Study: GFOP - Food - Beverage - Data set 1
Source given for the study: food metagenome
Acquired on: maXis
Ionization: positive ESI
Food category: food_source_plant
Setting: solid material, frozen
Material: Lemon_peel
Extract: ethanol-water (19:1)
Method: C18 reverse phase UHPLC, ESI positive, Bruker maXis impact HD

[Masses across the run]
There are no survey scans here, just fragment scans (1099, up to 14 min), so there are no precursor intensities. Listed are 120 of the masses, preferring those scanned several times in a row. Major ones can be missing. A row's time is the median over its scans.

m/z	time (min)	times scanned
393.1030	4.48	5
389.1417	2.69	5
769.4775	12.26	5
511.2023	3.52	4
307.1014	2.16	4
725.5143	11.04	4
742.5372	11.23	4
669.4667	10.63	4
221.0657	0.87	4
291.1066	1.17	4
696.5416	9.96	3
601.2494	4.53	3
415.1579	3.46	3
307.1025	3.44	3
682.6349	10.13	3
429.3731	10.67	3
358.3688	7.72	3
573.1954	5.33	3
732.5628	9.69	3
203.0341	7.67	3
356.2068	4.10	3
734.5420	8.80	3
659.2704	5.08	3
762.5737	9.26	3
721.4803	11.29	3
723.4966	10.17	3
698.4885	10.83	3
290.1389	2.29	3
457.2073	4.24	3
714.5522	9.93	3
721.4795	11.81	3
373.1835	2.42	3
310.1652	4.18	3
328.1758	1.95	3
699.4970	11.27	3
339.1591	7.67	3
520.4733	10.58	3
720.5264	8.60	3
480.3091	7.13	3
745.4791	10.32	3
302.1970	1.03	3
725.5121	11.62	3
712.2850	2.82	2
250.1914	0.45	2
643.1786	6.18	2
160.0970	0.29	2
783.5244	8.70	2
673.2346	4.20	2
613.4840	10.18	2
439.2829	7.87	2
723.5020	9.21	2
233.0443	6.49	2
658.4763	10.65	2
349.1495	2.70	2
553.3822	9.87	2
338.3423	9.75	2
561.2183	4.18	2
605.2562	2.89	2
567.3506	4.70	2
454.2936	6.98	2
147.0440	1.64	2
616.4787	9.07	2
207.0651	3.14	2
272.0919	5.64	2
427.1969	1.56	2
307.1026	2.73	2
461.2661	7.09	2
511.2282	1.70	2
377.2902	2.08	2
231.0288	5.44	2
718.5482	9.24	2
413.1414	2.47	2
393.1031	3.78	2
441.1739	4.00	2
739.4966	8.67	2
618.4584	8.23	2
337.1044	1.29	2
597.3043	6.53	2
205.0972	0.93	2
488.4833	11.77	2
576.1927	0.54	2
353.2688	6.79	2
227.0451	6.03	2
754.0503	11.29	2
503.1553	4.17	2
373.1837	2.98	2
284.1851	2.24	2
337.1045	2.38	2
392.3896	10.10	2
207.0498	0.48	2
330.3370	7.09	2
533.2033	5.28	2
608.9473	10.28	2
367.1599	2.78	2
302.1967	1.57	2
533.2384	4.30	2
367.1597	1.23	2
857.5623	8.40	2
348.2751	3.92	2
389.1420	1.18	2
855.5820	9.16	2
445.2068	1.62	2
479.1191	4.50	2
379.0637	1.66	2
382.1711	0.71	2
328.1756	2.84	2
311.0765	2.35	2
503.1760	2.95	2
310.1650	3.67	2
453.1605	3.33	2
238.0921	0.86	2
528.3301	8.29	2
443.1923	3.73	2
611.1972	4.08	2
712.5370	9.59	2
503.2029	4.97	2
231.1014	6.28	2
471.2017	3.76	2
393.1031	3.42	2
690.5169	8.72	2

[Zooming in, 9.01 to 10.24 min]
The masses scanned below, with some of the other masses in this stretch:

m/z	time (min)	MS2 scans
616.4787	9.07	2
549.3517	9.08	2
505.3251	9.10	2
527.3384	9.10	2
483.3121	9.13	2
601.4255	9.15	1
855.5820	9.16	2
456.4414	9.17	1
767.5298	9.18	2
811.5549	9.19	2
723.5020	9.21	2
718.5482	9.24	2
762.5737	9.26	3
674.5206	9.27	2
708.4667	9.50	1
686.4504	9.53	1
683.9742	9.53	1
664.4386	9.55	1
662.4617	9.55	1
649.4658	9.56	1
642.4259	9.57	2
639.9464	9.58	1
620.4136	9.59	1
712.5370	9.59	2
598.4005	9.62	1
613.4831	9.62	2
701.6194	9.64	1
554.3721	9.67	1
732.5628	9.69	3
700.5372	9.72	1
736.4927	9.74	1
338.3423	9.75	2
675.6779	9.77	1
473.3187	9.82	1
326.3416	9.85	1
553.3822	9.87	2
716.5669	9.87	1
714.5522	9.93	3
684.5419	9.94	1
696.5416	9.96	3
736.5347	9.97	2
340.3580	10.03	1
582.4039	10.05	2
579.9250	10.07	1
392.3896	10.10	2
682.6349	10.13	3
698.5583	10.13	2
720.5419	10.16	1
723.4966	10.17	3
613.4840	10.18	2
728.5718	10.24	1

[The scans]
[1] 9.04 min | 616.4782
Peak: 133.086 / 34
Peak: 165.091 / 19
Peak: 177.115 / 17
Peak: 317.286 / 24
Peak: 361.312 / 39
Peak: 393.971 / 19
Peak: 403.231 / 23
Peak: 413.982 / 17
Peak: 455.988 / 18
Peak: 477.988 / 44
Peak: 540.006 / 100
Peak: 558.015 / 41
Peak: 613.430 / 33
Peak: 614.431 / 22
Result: Fragments with one fitting formula: 133.086 C6H13O3+.

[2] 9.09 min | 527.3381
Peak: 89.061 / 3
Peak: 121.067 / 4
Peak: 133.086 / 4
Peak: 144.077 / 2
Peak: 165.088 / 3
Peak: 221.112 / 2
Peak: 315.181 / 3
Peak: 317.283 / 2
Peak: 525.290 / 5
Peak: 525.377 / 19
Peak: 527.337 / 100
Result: Fragments with one fitting formula: 144.077 C5H10N3O2+, 133.086 C6H13O3+.

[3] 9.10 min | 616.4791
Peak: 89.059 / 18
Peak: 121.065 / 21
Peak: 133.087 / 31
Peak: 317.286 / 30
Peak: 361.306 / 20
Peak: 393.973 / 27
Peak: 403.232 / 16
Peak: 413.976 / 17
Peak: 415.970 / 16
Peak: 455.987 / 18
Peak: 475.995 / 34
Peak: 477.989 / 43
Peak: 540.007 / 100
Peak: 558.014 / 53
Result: Fragments with one fitting formula: 121.065 C8H9O+, 89.059 C4H9O2+.

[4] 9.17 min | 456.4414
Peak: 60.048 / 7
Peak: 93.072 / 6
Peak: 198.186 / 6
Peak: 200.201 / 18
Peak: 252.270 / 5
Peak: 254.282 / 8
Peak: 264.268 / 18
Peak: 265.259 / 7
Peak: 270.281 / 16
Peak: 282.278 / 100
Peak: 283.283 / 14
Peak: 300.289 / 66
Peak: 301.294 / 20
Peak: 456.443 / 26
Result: The ion is C28H58NO3+.

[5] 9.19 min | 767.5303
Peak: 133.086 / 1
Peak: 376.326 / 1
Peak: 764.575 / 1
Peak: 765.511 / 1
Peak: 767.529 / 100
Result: Best ion formula, uncertain: C41H76NaO11+. Another ion of the same compound would help confirm this.

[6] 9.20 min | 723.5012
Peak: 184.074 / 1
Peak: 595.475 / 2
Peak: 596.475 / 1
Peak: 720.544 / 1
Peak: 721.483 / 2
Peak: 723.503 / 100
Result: Best ion formula, uncertain: C39H72NaO10+. Another ion of the same compound would help confirm this.

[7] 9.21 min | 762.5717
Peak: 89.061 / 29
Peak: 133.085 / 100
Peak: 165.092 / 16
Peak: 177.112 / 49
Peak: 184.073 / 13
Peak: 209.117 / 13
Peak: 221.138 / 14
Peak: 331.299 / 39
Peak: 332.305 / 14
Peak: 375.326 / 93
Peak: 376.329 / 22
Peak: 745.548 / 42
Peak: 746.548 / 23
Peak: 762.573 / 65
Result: C41H80NO11+; most likely C41H76O11 as [M+NH4]+. No structure assigned. (p = 0.92). Class: Phenol ethers.
Possible structures for C41H76O11 [M+NH4]+ (probability):
  CCCCCCCCCCCCCCCc1ccc(OCCOCCOCCOCCOCCOCCOCCOCCOCCOCCO)cc1 (in silico) 12%
  CCCCCCCCCCCCCCCc1cccc(OCCOCCOCCOCCOCCOCCOCCOCCOCCOCCO)c1 (in silico) 3%
  something else 85%
Peak formulas, by exact mass:
  165.092 C10H13O2+
  209.117 C12H17O3+
  331.299 C23H39O+
  375.326 C25H43O2+
  745.548 C41H77O11+ (loss of NH3)
  762.573 C41H80NO11+ precursor

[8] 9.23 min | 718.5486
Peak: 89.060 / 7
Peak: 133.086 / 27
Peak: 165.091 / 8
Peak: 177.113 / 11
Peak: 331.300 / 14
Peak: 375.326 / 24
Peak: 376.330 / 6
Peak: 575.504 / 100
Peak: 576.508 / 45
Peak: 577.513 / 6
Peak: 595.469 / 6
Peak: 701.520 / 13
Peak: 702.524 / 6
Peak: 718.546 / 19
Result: Best ion formula, uncertain: C39H76NO10+. A better scan would help confirm this. (p = 0.51).
Peak formulas, by exact mass:
  165.091 C10H13O2+
  331.300 C23H39O+
  375.326 C25H43O2+
  575.504 C37H67O4+
  701.520 C39H73O10+ (loss of NH3)
  718.546 C39H76NO10+ precursor

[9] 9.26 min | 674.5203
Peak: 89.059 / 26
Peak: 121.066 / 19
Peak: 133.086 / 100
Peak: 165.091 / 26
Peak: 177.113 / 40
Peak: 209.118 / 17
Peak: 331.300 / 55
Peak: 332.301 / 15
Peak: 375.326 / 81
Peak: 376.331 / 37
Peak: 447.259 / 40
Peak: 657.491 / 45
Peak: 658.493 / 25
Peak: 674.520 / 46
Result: C37H72NO9+; most likely C37H68O9 as [M+NH4]+. No structure assigned. (p = 0.93).
Possible structures for C37H68O9 [M+NH4]+ (probability):
  CCCCCCCCCCCCCCCc1ccc(OCCOCCOCCOCCOCCOCCOCCOCCO)cc1 (in silico) 14%
  something else 86%
Peak formulas, by exact mass:
  121.066 C8H9O+
  165.091 C10H13O2+
  331.300 C23H39O+
  447.259 C22H39O9+
  674.520 C37H72NO9+ precursor

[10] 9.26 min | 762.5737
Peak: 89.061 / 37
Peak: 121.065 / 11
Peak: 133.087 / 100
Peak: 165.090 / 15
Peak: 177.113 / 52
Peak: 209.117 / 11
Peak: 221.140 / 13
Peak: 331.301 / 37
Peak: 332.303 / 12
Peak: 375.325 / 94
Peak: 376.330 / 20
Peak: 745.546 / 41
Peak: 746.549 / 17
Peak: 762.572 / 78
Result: C41H80NO11+; most likely C41H76O11 as [M+NH4]+. No structure assigned. (p = 0.92). Class: Phenol ethers.
Possible structures for C41H76O11 [M+NH4]+ (probability):
  CCCCCCCCCCCCCCCc1ccc(OCCOCCOCCOCCOCCOCCOCCOCCOCCOCCO)cc1 (in silico) 12%
  CCCCCCCCCCCCCCCc1cccc(OCCOCCOCCOCCOCCOCCOCCOCCOCCOCCO)c1 (in silico) 3%
  something else 85%
Peak formulas, by exact mass:
  121.065 C8H9O+
  209.117 C12H17O3+
  331.301 C23H39O+
  375.325 C25H43O2+
  745.546 C41H77O11+ (loss of NH3)
  762.572 C41H80NO11+ precursor

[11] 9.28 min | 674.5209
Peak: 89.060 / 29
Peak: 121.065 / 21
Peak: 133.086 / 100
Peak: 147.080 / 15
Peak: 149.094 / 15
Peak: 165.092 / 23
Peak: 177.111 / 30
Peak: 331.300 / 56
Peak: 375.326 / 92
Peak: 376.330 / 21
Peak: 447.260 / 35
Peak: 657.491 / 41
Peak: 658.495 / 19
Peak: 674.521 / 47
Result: C37H72NO9+; most likely C37H68O9 as [M+NH4]+. No structure assigned. (p = 0.94).
Possible structures for C37H68O9 [M+NH4]+ (probability):
  CCCCCCCCCCCCCCCc1ccc(OCCOCCOCCOCCOCCOCCOCCOCCO)cc1 (in silico) 14%
  something else 86%
Peak formulas, by exact mass:
  121.065 C8H9O+
  147.080 C10H11O+
  165.092 C10H13O2+
  331.300 C23H39O+
  447.260 C22H39O9+
  674.521 C37H72NO9+ precursor

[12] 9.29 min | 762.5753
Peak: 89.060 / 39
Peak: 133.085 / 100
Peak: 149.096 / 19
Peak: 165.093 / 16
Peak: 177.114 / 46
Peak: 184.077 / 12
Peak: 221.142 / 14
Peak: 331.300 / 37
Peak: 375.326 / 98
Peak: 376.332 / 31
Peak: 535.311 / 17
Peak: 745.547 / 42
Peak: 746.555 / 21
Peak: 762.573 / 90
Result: C41H80NO11+; most likely C41H76O11 as [M+NH4]+. No structure assigned. (p = 0.92). Class: Phenol ethers.
Possible structures for C41H76O11 [M+NH4]+ (probability):
  CCCCCCCCCCCCCCCc1ccc(OCCOCCOCCOCCOCCOCCOCCOCCOCCOCCO)cc1 (in silico) 12%
  CCCCCCCCCCCCCCCc1cccc(OCCOCCOCCOCCOCCOCCOCCOCCOCCOCCO)c1 (in silico) 3%
  something else 85%
Peak formulas, by exact mass:
  149.096 C10H13O+
  184.077 C12H10NO+
  221.142 C13H19NO2+•
  331.300 C23H39O+
  375.326 C25H43O2+
  535.311 C26H47O11+
  745.547 C41H77O11+ (loss of NH3)
  762.573 C41H80NO11+ precursor

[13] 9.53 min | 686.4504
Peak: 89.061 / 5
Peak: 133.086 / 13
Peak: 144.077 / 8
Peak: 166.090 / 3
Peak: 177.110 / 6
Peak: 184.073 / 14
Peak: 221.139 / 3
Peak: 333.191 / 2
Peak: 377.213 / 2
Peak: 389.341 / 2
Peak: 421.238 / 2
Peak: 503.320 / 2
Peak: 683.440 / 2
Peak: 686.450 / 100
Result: Fragments with one fitting formula: 144.077 C5H10N3O2+, 133.086 C6H13O3+.

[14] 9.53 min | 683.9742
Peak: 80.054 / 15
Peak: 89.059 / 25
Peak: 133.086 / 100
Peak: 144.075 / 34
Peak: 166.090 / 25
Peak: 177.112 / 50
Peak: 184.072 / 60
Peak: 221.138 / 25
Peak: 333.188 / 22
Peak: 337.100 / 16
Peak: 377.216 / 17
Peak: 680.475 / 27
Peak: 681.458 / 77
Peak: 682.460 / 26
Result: Fragments with one fitting formula: 133.086 C6H13O3+, 89.059 C4H9O2+.

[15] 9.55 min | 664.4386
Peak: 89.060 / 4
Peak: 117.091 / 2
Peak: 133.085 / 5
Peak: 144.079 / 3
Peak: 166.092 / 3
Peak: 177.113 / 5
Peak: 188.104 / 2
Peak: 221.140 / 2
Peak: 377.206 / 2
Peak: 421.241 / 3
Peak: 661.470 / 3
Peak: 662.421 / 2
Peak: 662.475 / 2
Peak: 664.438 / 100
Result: Fragments with one fitting formula: 117.091 C6H13O2+, 89.060 C4H9O2+.

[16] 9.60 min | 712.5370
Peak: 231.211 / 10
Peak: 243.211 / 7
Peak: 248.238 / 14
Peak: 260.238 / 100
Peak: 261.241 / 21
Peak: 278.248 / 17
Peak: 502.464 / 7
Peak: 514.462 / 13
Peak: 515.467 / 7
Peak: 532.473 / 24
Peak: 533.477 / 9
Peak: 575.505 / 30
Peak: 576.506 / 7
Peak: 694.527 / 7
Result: Tentatively the lipid HexCer 34:3;O3 (C40H73NO9, [M+H]+). (p = 0.59).
Peak formulas, by exact mass:
  231.211 C17H27+
  243.211 C18H27+
  248.238 C17H30N+
  260.238 C18H30N+
  278.248 C18H32NO+
  502.464 C33H60NO2+
  514.462 C34H60NO2+
  515.467 C31H63O5+
  532.473 C34H62NO3+
  575.505 C37H67O4+
  694.527 C40H72NO8+ (loss of H2O)

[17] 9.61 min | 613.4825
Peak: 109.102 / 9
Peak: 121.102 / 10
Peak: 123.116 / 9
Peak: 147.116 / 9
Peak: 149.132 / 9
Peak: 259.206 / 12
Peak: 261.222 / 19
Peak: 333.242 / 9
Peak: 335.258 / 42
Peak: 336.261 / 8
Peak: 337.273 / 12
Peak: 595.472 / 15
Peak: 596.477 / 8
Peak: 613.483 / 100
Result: The ion is C39H65O5+. (p = 1.00). Class: Glycerolipids.
Peak formulas, by exact mass:
  109.102 C8H13+
  121.102 C9H13+
  123.116 C9H15+
  147.116 C11H15+
  149.132 C11H17+
  259.206 C18H27O+
  261.222 C18H29O+
  333.242 C21H33O3+
  335.258 C21H35O3+
  337.273 C21H37O3+
  595.472 C39H63O4+ (loss of H2O)
  613.483 C39H65O5+ precursor

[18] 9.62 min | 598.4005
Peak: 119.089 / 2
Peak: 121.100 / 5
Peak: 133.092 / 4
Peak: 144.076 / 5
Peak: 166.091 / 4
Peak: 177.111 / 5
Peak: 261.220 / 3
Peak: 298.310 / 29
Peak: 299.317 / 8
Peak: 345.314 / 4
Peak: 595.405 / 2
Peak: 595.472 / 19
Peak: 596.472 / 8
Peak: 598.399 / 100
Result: Not annotated.

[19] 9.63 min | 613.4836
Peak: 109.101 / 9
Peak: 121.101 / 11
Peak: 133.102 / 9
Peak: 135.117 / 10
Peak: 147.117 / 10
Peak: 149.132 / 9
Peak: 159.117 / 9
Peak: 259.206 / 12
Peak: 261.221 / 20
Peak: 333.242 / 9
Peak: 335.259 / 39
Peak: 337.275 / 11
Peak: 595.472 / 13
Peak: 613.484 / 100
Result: The ion is C39H65O5+. (p = 1.00).
Peak formulas, by exact mass:
  109.101 C8H13+
  121.101 C9H13+
  133.102 C10H13+
  135.117 C10H15+
  147.117 C11H15+
  149.132 C11H17+
  159.117 C12H15+
  259.206 C18H27O+
  261.221 C18H29O+
  333.242 C21H33O3+
  335.259 C21H35O3+
  337.275 C21H37O3+
  595.472 C39H63O4+ (loss of H2O)
  613.484 C39H65O5+ precursor

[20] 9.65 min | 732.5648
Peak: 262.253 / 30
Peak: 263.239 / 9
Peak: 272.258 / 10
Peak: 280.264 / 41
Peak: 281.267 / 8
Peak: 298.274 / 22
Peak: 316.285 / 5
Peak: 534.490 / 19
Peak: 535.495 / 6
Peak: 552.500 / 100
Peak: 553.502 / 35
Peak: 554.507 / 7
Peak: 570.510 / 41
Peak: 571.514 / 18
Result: C40H78NO10+; most likely C40H77NO10 as [M+H]+. No structure assigned. (p = 0.99). Class: Sphingolipids.
Peak formulas, by exact mass:
  262.253 C18H32N+
  272.258 C16H34NO2+
  280.264 C18H34NO+
  298.274 C18H36NO2+
  316.285 C18H38NO3+
  534.490 C34H64NO3+
  552.500 C34H66NO4+
  570.510 C34H68NO5+

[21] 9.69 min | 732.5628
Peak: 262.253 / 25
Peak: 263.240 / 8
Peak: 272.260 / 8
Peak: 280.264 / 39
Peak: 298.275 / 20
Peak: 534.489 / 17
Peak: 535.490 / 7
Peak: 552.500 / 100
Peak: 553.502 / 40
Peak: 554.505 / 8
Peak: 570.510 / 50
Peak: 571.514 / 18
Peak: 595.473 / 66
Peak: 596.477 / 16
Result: C40H78NO10+; most likely C40H77NO10 as [M+H]+. No structure assigned. (p = 0.91).
Peak formulas, by exact mass:
  262.253 C18H32N+
  280.264 C18H34NO+
  298.275 C18H36NO2+
  534.489 C34H64NO3+
  552.500 C34H66NO4+
  570.510 C34H68NO5+

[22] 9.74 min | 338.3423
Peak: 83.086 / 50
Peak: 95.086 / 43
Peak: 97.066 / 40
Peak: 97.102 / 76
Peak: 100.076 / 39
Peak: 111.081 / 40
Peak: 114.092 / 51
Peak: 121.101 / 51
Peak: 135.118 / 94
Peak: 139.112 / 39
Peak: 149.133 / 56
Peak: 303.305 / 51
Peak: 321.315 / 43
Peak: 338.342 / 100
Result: FA 22:1 amide, C22H43NO, [M+H]+ (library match).
Peak formulas, by exact mass:
  83.086 C6H11+
  95.086 C7H11+
  97.066 C6H9O+
  97.102 C7H13+
  100.076 C5H10NO+
  111.081 C7H11O+
  114.092 C6H12NO+
  121.101 C9H13+
  135.118 C10H15+
  139.112 C9H15O+
  149.133 C11H17+
  303.305 C22H39+ (loss of H2O + NH3)
  321.315 C22H41O+ (loss of NH3)
  338.342 C22H44NO+ precursor

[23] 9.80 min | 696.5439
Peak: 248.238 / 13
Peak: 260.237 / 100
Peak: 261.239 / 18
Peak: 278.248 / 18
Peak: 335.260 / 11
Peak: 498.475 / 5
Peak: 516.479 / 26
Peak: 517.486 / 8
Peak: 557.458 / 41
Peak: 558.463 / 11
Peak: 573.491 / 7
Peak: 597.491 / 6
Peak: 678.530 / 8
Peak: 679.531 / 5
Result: C40H74NO8+; most likely C40H73NO8 as [M+H]+. No structure assigned. (p = 0.94). Class: Sphingolipids.
Peak formulas, by exact mass:
  248.238 C17H30N+
  260.237 C18H30N+
  278.248 C18H32NO+
  335.260 C24H33N+•
  516.479 C34H62NO2+
  678.530 C40H72NO7+ (loss of H2O)

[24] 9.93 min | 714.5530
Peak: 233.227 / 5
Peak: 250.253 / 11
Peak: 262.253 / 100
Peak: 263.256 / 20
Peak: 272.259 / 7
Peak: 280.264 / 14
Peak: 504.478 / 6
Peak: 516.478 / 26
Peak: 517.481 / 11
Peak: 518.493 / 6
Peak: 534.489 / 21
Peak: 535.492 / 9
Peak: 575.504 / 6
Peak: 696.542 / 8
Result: Tentatively the lipid HexCer 34:2;O3 (C40H75NO9, [M+H]+). (p = 0.53).
Peak formulas, by exact mass:
  233.227 C17H29+
  250.253 C17H32N+
  262.253 C18H32N+
  272.259 C16H34NO2+
  280.264 C18H34NO+
  504.478 C33H62NO2+
  516.478 C34H62NO2+
  518.493 C34H64NO2+
  534.489 C34H64NO3+
  575.504 C37H67O4+
  696.542 C40H74NO8+ (loss of H2O)

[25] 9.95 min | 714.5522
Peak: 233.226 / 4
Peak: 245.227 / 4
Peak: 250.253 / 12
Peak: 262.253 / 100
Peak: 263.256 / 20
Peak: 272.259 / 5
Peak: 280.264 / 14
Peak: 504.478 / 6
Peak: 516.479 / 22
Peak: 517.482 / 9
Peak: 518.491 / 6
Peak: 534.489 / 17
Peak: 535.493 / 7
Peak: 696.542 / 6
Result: Tentatively the lipid HexCer 34:2;O3 (C40H75NO9, [M+H]+). (p = 0.53).
Peak formulas, by exact mass:
  250.253 C17H32N+
  262.253 C18H32N+
  272.259 C16H34NO2+
  280.264 C18H34NO+
  504.478 C33H62NO2+
  516.479 C34H62NO2+
  534.489 C34H64NO3+
  696.542 C40H74NO8+ (loss of H2O)

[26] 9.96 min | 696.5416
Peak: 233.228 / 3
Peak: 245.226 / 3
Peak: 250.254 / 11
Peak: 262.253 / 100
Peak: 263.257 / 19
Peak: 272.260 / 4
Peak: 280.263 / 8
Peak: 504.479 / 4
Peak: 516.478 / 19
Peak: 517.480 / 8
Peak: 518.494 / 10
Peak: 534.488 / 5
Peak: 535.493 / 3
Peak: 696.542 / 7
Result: Appears at about the same time as scan 24, and together they fit one molecule, C40H75NO9, as [M+H]+ there and [M+H-H2O]+ here. The ion is then C40H74NO8+.
Peak formulas, by exact mass:
  250.254 C17H32N+
  262.253 C18H32N+
  280.263 C18H34NO+
  504.479 C33H62NO2+
  516.478 C34H62NO2+
  518.494 C34H64NO2+
  534.488 C34H64NO3+
  696.542 C40H74NO8+ precursor

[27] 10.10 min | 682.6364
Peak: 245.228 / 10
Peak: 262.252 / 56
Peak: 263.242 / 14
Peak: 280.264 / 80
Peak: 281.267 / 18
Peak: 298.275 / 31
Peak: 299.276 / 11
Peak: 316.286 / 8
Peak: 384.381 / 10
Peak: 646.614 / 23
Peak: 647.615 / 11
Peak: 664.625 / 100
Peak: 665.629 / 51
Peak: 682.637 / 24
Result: C42H84NO5+; most likely C42H83NO5 as [M+H]+. No structure assigned. (p = 0.99). Class: Sphingolipids.
Peak formulas, by exact mass:
  262.252 C18H32N+
  280.264 C18H34NO+
  298.275 C18H36NO2+
  316.286 C18H38NO3+
  646.614 C42H80NO3+ (loss of 2 H2O)
  664.625 C42H82NO4+ (loss of H2O)
  682.637 C42H84NO5+ precursor

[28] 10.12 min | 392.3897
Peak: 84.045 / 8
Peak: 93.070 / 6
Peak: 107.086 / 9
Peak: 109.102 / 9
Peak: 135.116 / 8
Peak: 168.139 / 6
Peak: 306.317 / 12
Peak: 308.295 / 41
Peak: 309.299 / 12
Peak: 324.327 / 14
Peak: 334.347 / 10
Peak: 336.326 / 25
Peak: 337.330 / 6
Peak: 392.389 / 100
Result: Best formula C26H49NO as [M+H]+; not identified further.
Peak formulas, by exact mass:
  84.045 C4H6NO+
  93.070 C7H9+
  107.086 C8H11+
  109.102 C8H13+
  135.116 C10H15+
  168.139 C10H18NO+
  308.295 C20H38NO+ (loss of C6H12)
  324.327 C21H42NO+ (loss of C5H8)
  334.347 C23H44N+ (loss of C3H6O)
  336.326 C22H42NO+ (loss of C4H8)
  392.389 C26H50NO+ precursor

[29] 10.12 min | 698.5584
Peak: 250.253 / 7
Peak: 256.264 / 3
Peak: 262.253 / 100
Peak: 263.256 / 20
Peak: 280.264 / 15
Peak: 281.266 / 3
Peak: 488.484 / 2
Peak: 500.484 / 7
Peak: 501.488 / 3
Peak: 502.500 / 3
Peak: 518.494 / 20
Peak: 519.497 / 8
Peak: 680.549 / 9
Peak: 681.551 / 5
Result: C40H76NO8+; most likely C40H75NO8 as [M+H]+. No structure assigned. (p = 0.99). Class: Sphingolipids.
Peak formulas, by exact mass:
  250.253 C17H32N+
  262.253 C18H32N+
  280.264 C18H34NO+
  500.484 C34H62NO+
  518.494 C34H64NO2+
  680.549 C40H74NO7+ (loss of H2O)

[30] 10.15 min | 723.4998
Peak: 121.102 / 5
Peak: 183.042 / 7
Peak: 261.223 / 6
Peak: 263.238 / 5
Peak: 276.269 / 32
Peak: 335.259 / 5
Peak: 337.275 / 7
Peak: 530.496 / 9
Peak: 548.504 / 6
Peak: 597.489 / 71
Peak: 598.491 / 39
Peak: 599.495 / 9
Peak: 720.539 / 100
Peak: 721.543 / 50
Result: C41H72O8P+; most likely C41H71O8P as [M+H]+. No structure assigned. Some main peaks are unassigned, so the spectrum may be mixed.

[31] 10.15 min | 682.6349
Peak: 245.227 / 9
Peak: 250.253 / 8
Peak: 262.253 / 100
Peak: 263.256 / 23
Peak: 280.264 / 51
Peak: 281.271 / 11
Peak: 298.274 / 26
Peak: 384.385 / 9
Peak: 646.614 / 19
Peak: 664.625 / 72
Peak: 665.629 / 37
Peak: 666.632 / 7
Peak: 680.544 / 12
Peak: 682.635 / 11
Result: C42H84NO5+; most likely C42H83NO5 as [M+H]+. No structure assigned. (p = 0.97).
Peak formulas, by exact mass:
  245.227 C18H29+
  250.253 C17H32N+
  262.253 C18H32N+
  280.264 C18H34NO+
  298.274 C18H36NO2+
  384.385 C24H50NO2+
  646.614 C42H80NO3+ (loss of 2 H2O)
  664.625 C42H82NO4+ (loss of H2O)
  682.635 C42H84NO5+ precursor

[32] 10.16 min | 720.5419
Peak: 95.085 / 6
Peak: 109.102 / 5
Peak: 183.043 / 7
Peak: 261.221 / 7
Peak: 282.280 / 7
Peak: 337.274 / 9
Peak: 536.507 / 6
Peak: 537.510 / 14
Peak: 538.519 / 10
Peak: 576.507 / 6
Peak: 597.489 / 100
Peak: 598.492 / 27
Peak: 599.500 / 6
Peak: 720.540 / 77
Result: Elutes with scan 29, and together they fit one molecule, C40H75NO8, as [M+H]+ there and [M+Na]+ here. Tentatively the lipid HexCer 34:2;O2 (C40H75NO8, [M+Na]+). A better scan would help confirm this. (p = 0.62).
Peak formulas, by exact mass:
  95.085 C7H11+
  109.102 C8H13+
  261.221 C18H29O+
  282.280 C18H36NO+
  337.274 C21H37O3+
  538.519 C34H68NO3+
  597.489 C39H65O4+
  599.500 C37H68NaO4+
  720.540 C40H75NNaO8+ precursor

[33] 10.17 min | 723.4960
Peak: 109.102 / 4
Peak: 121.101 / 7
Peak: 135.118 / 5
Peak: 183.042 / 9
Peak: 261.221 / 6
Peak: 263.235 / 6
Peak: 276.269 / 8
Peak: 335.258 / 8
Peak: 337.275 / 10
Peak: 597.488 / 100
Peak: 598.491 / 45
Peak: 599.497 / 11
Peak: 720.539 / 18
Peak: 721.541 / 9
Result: C41H72O8P+; most likely C41H71O8P as [M+H]+. No structure assigned. (p = 0.98).
Peak formulas, by exact mass:
  121.101 C9H13+
  135.118 C10H15+
  183.042 C5H12O5P+
  261.221 C18H29O+
  335.258 C21H35O3+
  337.275 C21H37O3+
  597.488 C39H65O4+

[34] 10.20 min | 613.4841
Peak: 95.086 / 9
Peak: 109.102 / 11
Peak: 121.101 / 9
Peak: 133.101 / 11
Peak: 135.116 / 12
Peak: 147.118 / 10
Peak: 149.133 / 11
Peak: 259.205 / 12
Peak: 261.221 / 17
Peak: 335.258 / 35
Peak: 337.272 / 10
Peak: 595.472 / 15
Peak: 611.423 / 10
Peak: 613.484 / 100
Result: C39H65O5+; most likely C39H64O5 as [M+H]+. No structure assigned. (p = 0.95). Class: Glycerolipids.
Peak formulas, by exact mass:
  95.086 C7H11+
  109.102 C8H13+
  121.101 C9H13+
  133.101 C10H13+
  135.116 C10H15+
  147.118 C11H15+
  149.133 C11H17+
  259.205 C18H27O+
  261.221 C18H29O+
  335.258 C21H35O3+
  595.472 C39H63O4+ (loss of H2O)
  613.484 C39H65O5+ precursor

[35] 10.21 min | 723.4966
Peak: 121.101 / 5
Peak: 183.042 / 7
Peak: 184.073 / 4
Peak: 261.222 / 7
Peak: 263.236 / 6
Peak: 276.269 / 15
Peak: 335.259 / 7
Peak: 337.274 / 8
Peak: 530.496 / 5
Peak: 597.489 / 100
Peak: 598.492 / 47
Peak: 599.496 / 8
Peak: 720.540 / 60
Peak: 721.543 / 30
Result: C41H72O8P+; most likely C41H71O8P as [M+H]+. No structure assigned.

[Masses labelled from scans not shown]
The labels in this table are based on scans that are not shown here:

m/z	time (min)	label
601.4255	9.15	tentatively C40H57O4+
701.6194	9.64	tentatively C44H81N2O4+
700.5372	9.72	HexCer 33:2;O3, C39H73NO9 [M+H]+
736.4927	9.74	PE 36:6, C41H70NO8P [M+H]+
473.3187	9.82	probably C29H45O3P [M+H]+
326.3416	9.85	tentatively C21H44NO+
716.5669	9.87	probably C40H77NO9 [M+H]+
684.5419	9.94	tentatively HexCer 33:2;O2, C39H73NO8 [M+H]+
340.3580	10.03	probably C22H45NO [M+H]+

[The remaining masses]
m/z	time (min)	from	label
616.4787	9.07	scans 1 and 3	unlabelled
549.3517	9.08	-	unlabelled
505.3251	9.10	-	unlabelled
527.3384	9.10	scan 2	unlabelled
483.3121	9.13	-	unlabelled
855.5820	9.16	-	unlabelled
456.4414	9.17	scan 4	probably C28H58NO3+
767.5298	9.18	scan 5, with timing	probably [M+Na]+ of the molecule that gives 762.5737 (C41H76O11)
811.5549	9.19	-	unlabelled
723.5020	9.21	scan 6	tentatively C39H72NaO10+
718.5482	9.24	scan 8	tentatively C39H76NO10+
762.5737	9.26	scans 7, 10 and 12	probably C41H76O11 [M+NH4]+
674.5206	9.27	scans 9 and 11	probably C37H68O9 [M+NH4]+
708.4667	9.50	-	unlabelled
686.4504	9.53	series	likely an ethoxylated polymer, in a series with steps of C2H4O
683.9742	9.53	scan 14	unlabelled
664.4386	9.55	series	likely an ethoxylated polymer, in a series with steps of C2H4O
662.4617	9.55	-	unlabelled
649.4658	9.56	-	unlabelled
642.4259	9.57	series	likely an ethoxylated polymer, in a series with steps of C2H4O
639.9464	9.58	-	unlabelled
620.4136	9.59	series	likely an ethoxylated polymer, in a series with steps of C2H4O
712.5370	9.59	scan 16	tentatively HexCer 34:3;O3, C40H73NO9 [M+H]+
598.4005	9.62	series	likely an ethoxylated polymer, in a series with steps of C2H4O
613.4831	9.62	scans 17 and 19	C39H65O5+
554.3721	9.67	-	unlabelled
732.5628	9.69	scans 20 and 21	probably C40H77NO10 [M+H]+
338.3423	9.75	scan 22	putatively FA 22:1 amide, C22H43NO [M+H]+, usually a lab contaminant
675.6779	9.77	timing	probably [2M+H]+ of the molecule that gives 338.3423 (putatively FA 22:1 amide), usually a lab contaminant
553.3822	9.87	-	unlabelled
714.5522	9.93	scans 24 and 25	tentatively HexCer 34:2;O3, C40H75NO9 [M+H]+
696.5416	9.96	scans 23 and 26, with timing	probably [M+H-H2O]+ of the molecule that gives 714.5522 (tentatively HexCer 34:2;O3)
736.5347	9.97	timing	probably [M+Na]+ of the molecule that gives 714.5522 (tentatively HexCer 34:2;O3)
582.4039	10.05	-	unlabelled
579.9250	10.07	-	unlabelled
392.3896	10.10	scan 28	probably C26H49NO [M+H]+
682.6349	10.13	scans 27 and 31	probably C42H83NO5 [M+H]+
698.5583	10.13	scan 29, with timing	probably [M+H]+ of the molecule that gives 720.5419 (tentatively HexCer 34:2;O2)
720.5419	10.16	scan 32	tentatively HexCer 34:2;O2, C40H75NO8 [M+Na]+
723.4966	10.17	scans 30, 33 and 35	probably C41H71O8P [M+H]+ (the spectrum may be mixed)
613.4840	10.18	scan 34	probably C39H64O5 [M+H]+
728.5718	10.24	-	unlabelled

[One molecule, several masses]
- At 9.26 min, 2 masses probably come from one molecule, C41H76O11: 762.5737 [M+NH4]+ and 767.5298 [M+Na]+.
- At 9.75 min, 2 masses probably come from one molecule, putatively FA 22:1 amide (C22H43NO), usually a lab contaminant: 338.3423 [M+H]+ and 675.6779 [2M+H]+.
- At 9.93 min, 3 masses probably come from one molecule, tentatively HexCer 34:2;O3 (C40H75NO9): 714.5522 [M+H]+, 736.5347 [M+Na]+ and 696.5416 [M+H-H2O]+.
- At 10.16 min, 2 masses probably come from one molecule, tentatively HexCer 34:2;O2 (C40H75NO8): 720.5419 [M+Na]+ and 698.5583 [M+H]+.